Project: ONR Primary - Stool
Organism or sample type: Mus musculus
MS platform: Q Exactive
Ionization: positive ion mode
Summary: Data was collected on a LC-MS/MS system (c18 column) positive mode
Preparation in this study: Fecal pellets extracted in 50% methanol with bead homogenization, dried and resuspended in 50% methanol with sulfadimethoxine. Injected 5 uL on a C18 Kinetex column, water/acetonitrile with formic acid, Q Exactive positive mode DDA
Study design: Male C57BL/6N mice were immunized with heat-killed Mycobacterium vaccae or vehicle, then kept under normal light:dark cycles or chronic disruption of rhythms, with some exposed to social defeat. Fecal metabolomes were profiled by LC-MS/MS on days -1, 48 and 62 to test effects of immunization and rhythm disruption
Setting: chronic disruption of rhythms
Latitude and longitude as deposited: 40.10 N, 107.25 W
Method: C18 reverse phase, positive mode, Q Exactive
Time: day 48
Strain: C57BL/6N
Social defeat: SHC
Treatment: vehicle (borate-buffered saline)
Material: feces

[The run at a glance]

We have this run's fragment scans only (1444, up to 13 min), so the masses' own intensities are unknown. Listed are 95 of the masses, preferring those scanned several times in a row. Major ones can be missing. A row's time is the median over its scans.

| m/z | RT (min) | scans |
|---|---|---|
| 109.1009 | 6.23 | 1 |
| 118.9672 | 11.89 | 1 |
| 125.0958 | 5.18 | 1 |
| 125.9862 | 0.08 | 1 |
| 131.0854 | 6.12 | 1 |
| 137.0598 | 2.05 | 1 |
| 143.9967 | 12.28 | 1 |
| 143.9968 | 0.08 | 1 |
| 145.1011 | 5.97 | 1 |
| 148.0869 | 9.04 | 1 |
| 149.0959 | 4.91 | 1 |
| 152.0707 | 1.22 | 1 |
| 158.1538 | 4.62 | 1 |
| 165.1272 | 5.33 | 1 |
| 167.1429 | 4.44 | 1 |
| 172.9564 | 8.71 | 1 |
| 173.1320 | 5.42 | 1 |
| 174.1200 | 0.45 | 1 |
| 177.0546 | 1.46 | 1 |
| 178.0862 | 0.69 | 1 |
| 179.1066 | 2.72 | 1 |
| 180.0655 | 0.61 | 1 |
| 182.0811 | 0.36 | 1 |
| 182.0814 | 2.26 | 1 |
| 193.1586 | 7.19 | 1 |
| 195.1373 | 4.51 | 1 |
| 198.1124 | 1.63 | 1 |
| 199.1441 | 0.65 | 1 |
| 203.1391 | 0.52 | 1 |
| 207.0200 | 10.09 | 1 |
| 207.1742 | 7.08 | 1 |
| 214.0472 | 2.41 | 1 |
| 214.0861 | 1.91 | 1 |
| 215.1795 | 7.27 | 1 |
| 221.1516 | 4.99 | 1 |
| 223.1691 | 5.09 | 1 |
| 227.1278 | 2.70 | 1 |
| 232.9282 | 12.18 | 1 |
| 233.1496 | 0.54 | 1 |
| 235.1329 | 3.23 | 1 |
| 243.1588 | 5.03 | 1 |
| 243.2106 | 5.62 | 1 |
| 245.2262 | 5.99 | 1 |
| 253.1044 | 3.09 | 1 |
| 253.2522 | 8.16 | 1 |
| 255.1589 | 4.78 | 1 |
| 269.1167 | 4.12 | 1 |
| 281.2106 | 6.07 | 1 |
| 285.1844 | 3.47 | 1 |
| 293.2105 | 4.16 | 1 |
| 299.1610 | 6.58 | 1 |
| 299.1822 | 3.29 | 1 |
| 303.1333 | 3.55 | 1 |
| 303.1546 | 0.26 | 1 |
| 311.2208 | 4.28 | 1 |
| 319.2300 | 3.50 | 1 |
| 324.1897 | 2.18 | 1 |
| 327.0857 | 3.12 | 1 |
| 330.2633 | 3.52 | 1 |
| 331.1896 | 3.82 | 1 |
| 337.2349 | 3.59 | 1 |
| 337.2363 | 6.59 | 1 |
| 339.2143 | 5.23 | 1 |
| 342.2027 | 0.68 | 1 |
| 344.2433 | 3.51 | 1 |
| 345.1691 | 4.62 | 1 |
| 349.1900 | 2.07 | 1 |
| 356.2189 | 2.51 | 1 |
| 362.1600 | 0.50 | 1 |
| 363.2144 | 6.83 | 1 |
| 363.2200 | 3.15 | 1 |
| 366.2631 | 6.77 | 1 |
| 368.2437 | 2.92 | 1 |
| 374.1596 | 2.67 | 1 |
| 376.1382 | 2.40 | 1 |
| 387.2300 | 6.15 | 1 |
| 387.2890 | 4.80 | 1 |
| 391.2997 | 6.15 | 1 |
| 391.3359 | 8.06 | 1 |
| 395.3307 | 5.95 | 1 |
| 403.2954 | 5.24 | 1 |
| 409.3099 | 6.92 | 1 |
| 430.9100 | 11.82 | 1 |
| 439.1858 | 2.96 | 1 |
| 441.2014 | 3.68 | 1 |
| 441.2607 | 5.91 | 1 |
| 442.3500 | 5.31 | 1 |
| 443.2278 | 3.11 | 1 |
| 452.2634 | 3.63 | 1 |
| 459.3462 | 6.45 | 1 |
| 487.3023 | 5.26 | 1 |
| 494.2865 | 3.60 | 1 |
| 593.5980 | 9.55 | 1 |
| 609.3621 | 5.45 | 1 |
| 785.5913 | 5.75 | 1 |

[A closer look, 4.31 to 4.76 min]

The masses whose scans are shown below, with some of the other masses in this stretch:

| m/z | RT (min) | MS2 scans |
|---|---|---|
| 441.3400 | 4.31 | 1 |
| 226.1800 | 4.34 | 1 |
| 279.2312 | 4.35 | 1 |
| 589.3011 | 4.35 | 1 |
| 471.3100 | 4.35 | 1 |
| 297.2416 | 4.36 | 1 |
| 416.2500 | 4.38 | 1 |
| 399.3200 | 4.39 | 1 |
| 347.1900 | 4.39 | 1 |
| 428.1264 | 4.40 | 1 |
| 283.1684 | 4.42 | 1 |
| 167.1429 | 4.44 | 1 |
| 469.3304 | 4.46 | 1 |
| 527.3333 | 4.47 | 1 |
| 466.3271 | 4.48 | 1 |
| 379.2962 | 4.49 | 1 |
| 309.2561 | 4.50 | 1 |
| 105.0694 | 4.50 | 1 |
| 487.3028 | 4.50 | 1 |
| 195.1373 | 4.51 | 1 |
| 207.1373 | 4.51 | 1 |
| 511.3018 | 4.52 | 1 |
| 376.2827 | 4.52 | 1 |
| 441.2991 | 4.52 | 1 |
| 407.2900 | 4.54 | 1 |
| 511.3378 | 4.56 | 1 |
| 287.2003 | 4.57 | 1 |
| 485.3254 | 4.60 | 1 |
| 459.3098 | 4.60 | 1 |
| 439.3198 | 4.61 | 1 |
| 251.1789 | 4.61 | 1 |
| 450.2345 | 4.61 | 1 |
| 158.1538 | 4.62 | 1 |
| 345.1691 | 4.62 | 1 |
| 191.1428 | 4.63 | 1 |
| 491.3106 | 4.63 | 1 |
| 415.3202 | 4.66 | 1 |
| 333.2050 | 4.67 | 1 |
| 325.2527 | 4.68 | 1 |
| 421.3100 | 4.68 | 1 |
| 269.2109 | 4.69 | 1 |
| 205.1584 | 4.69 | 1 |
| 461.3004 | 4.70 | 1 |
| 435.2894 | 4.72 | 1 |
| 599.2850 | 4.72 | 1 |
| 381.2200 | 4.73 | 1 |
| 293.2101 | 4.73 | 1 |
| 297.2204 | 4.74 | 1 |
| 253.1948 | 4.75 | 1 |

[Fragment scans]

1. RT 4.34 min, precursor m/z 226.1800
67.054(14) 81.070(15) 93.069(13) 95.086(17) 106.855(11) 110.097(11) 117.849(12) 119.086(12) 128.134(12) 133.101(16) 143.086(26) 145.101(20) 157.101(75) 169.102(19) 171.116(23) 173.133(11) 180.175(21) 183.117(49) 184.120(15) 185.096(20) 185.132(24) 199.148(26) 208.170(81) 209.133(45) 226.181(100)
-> Losses from the precursor: H2O to 208.170, CH2O2 to 180.175. Ion formula probably C13H24NO2+.

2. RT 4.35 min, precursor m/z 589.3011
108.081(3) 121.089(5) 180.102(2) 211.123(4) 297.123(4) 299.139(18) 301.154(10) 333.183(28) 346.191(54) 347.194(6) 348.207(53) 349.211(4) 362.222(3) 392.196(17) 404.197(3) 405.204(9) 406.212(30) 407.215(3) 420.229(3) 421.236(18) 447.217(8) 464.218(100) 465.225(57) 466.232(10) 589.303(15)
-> Likely formula C33H40N4O6 ([M+H]+, ion C33H41N4O6+). Class: Tetrapyrroles and derivatives.
Possible structures for C33H40N4O6 [M+H]+ (probability): CC=C1C(=CC2=NC(=Cc3[nH]c(CC4NC(=O)C(CC)=C4C)c(C)c3CCC(=O)O)C(CCC(=O)O)=C2C)NC(=O)C1C (in silico) (0.10) | other (0.90)

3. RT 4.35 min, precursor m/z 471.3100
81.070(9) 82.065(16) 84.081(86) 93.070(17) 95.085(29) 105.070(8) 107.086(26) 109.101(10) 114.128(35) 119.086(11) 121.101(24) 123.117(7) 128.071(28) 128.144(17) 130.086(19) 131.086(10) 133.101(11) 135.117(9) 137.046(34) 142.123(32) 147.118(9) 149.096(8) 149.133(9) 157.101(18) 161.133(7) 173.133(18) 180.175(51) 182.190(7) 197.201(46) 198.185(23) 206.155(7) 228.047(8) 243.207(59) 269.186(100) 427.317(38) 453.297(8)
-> Small ions: 142.123 C8H16NO+, 137.046 C5H5N4O+, 114.128 C7H16N+, 95.085 C7H11+, 84.081 C5H10N+. Often a marker: 84.081 (lysine or pipecolate immonium); isomers are possible.

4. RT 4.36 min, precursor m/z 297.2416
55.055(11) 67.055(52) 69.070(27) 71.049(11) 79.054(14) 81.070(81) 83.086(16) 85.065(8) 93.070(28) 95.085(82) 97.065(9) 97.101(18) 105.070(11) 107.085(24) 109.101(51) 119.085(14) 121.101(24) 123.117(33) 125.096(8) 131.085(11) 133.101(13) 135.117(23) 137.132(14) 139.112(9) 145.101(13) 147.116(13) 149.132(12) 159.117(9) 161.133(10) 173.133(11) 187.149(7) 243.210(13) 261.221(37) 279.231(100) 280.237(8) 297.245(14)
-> Losses from the precursor: H2O to 279.231, 2 H2O to 261.221, 3 H2O to 243.210. Assigned ions: 279.231 C18H31O2+, 261.221 C18H29O+, 109.101 C8H13+, 95.085 C7H11+, 81.070 C6H9+, 67.055 C5H7+. Tentatively the lipid FA 18:1;O2 (C18H34O4, [M+H-H2O]+).

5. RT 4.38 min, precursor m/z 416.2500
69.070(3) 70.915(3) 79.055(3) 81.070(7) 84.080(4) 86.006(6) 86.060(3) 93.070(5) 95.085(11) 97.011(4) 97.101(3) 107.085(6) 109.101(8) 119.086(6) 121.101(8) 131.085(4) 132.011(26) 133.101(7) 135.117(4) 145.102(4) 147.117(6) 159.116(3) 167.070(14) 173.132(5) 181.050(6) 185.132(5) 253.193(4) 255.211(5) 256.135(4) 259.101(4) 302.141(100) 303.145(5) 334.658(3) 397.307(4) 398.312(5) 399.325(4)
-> Small ions: 133.101 C10H13+, 121.101 C9H13+, 109.101 C8H13+, 95.085 C7H11+, 81.070 C6H9+.

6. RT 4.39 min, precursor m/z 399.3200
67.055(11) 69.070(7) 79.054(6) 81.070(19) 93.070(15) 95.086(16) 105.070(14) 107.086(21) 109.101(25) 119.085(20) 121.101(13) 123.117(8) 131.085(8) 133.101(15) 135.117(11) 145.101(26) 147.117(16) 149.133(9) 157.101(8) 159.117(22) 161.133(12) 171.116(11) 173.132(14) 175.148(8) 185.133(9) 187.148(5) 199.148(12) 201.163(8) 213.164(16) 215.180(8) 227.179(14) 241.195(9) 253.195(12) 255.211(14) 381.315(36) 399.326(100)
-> Small ions: 159.117 C12H15+, 145.101 C11H13+, 119.085 C9H11+, 109.101 C8H13+, 107.086 C8H11+.

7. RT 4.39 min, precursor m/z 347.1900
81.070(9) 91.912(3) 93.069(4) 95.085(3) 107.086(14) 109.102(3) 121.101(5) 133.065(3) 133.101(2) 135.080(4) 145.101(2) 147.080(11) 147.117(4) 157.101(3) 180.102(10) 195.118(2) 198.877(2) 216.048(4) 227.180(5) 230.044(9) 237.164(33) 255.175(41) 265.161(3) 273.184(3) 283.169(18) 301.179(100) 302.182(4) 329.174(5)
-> Small ions: 107.086 C8H11+, 81.070 C6H9+.

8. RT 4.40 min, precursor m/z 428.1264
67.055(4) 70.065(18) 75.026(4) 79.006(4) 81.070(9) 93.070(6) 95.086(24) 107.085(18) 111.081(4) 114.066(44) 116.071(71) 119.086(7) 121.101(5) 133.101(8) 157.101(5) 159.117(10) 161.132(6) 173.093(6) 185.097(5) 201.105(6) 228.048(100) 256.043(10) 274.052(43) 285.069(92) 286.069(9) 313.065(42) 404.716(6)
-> Small ions: 116.071 C5H10NO2+, 114.066 C4H8N3O+, 107.085 C8H11+, 95.086 C7H11+, 70.065 C4H8N+. Often a marker: 70.065 (proline immonium); isomers are possible. Ranked ion formulas (unconfirmed): C15H23N3NaO10+, score 0.15.

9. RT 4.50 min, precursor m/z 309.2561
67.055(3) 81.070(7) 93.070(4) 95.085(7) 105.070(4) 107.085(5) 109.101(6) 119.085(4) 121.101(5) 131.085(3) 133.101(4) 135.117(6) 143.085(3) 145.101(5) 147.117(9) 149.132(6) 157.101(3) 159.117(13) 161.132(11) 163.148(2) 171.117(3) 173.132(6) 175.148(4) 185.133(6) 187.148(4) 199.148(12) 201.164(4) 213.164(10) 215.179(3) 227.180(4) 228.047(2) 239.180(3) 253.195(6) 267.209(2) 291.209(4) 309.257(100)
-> Losses from the precursor: C3H6 to 267.209, C4H8 to 253.195. Ion formula probably C23H33+. Another ion of the same compound would help confirm this.

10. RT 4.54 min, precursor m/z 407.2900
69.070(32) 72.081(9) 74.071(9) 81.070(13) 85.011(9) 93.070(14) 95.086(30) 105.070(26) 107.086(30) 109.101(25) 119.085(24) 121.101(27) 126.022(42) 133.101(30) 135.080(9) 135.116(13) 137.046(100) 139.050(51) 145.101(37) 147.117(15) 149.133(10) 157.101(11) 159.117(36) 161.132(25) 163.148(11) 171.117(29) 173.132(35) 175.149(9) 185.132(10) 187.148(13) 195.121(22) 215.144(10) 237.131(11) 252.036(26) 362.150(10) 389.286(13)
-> Small ions: 173.132 C13H17+, 159.117 C12H15+, 145.101 C11H13+, 139.050 C6H7N2O2+, 137.046 C5H5N4O+.

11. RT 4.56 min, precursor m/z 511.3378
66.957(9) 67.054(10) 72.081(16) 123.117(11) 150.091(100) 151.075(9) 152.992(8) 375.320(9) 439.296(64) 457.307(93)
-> Losses from the precursor: 3 H2O to 457.307. Likely formula C27H46N2O7 ([M+H]+, ion C27H47N2O7+). A better scan would help confirm this.

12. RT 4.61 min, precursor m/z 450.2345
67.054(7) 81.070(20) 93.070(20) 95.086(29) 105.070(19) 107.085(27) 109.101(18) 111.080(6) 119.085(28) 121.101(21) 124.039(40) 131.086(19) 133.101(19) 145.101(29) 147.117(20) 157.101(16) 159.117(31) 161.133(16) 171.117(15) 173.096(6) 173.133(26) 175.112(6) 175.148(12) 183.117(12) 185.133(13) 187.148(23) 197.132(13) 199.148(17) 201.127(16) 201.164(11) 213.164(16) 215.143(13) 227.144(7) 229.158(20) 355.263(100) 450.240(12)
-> Small ions: 159.117 C12H15+, 145.101 C11H13+, 124.039 C6H6NO2+, 119.085 C9H11+, 95.086 C7H11+.

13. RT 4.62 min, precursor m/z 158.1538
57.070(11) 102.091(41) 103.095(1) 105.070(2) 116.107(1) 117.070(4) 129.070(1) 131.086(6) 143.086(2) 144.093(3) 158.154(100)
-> Losses from the precursor: C4H8 to 102.091. Likely formula C9H19NO ([M+H]+, ion C9H20NO+). A better scan would help confirm this.

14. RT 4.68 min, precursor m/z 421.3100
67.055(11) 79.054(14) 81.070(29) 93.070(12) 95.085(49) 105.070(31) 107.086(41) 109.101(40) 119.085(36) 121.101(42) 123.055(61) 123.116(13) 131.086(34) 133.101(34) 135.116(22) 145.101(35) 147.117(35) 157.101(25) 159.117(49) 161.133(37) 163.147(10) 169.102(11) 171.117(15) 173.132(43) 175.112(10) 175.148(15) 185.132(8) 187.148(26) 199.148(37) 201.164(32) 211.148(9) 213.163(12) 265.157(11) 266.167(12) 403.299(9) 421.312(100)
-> Losses from the precursor: H2O to 403.299. Composition C29H41O2+; not identified further.

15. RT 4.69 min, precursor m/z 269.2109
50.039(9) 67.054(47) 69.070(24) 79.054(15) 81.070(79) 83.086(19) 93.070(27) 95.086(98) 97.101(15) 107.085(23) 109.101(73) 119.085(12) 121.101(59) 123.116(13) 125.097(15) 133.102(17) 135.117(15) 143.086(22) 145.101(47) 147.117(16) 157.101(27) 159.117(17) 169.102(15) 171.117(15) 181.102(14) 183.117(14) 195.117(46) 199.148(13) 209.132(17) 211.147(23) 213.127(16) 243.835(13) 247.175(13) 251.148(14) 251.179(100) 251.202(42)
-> Composition C16H29O3+; not identified further.

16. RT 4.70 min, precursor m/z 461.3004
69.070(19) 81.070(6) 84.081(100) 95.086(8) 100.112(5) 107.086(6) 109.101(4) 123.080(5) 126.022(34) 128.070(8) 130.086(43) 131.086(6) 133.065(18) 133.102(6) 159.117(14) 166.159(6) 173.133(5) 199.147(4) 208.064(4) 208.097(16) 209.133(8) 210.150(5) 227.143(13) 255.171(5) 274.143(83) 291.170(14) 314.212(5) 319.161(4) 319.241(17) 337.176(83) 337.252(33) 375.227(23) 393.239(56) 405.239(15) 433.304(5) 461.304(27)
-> Losses from the precursor: C4H8 to 405.239, C5H8 to 393.239. Peaks explained: 393.239 C21H33N2O5+, 337.252 C24H33O+, 337.176 C17H25N2O5+, 274.143 C16H20NO3+, 130.086 C6H12NO2+, 84.081 C5H10N+. Likely formula C26H40N2O5 ([M+H]+, ion C26H41N2O5+).

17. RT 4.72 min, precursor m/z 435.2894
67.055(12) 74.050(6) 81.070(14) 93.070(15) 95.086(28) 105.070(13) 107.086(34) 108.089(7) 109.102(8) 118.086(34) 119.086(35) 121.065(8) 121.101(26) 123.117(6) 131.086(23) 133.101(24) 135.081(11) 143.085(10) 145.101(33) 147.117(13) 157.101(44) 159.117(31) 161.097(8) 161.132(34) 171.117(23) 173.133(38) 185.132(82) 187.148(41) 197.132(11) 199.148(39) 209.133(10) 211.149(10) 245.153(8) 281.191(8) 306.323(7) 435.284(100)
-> Small ions: 173.133 C13H17+, 161.132 C12H17+, 157.101 C12H13+, 119.086 C9H11+, 107.086 C8H11+.

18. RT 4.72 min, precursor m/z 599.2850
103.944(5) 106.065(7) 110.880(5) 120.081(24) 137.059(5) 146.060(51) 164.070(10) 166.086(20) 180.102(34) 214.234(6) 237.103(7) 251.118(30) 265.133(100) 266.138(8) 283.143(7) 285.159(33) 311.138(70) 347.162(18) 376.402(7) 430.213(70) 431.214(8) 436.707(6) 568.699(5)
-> Small ions: 120.081 C8H10N+, 106.065 C7H8N+. Often a marker: 120.081 (phenylalanine immonium); isomers are possible.

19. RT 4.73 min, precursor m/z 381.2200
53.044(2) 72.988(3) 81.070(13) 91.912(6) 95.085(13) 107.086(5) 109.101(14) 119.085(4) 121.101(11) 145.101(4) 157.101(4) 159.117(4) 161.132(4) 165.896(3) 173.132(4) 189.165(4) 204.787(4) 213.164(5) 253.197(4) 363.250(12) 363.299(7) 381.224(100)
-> Small ions: 121.101 C9H13+, 109.101 C8H13+, 107.086 C8H11+, 95.085 C7H11+, 81.070 C6H9+.

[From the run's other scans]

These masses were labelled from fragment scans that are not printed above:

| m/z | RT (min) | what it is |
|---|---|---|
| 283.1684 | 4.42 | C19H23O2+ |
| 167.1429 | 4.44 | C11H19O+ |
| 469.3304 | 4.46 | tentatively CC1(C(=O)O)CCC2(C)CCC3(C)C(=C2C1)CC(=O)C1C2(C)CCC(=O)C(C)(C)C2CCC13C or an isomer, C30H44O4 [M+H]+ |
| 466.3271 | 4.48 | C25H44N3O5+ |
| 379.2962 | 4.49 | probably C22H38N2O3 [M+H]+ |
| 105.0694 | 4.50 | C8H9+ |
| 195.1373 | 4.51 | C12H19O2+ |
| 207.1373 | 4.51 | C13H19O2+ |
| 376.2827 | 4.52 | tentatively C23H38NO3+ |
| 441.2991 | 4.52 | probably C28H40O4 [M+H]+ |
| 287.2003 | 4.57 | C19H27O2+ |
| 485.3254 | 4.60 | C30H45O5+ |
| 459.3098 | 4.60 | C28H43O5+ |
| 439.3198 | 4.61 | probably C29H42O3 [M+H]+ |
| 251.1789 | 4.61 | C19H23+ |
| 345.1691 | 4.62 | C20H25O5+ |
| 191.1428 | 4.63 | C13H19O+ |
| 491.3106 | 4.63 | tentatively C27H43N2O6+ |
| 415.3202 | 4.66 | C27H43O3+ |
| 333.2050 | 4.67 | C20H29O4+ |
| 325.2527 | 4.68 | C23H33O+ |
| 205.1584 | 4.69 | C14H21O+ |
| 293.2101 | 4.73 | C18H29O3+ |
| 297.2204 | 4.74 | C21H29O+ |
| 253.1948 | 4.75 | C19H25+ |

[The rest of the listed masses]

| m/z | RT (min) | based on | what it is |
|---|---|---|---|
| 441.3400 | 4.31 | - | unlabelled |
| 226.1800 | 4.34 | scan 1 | tentatively C13H24NO2+ |
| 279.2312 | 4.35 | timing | probably [M+H-2H2O]+ of the molecule that gives 297.2416 (tentatively FA 18:1;O2) |
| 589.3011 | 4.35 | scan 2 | probably C33H40N4O6 [M+H]+ |
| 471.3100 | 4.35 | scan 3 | unlabelled |
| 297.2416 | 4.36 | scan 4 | tentatively FA 18:1;O2, C18H34O4 [M+H-H2O]+ |
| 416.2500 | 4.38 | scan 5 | unlabelled |
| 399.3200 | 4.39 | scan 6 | unlabelled |
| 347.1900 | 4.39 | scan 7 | unlabelled |
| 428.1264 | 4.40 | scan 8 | unlabelled |
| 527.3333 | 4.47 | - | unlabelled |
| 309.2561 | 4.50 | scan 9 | tentatively C23H33+ |
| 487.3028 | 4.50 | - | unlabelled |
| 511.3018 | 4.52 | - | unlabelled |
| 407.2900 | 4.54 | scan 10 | unlabelled |
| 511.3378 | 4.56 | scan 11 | probably C27H46N2O7 [M+H]+ |
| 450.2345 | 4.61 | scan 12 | unlabelled |
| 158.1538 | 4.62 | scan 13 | probably C9H19NO [M+H]+ |
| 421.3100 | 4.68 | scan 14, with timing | probably [M+H-H2O]+ of the molecule that gives 439.3198 (C29H42O3) |
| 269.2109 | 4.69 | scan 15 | C16H29O3+ |
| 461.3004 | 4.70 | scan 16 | probably C26H40N2O5 [M+H]+ |
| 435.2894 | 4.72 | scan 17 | unlabelled |
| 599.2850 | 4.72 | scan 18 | unlabelled |
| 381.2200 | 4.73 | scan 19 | unlabelled |

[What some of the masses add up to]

- At 4.36 min, 2 masses probably come from one molecule, tentatively FA 18:1;O2 (C18H34O4): 297.2416 [M+H-H2O]+ and 279.2312 [M+H-2H2O]+.
- At 4.61 min, 2 masses probably come from one molecule, C29H42O3: 439.3198 [M+H]+ and 421.3100 [M+H-H2O]+.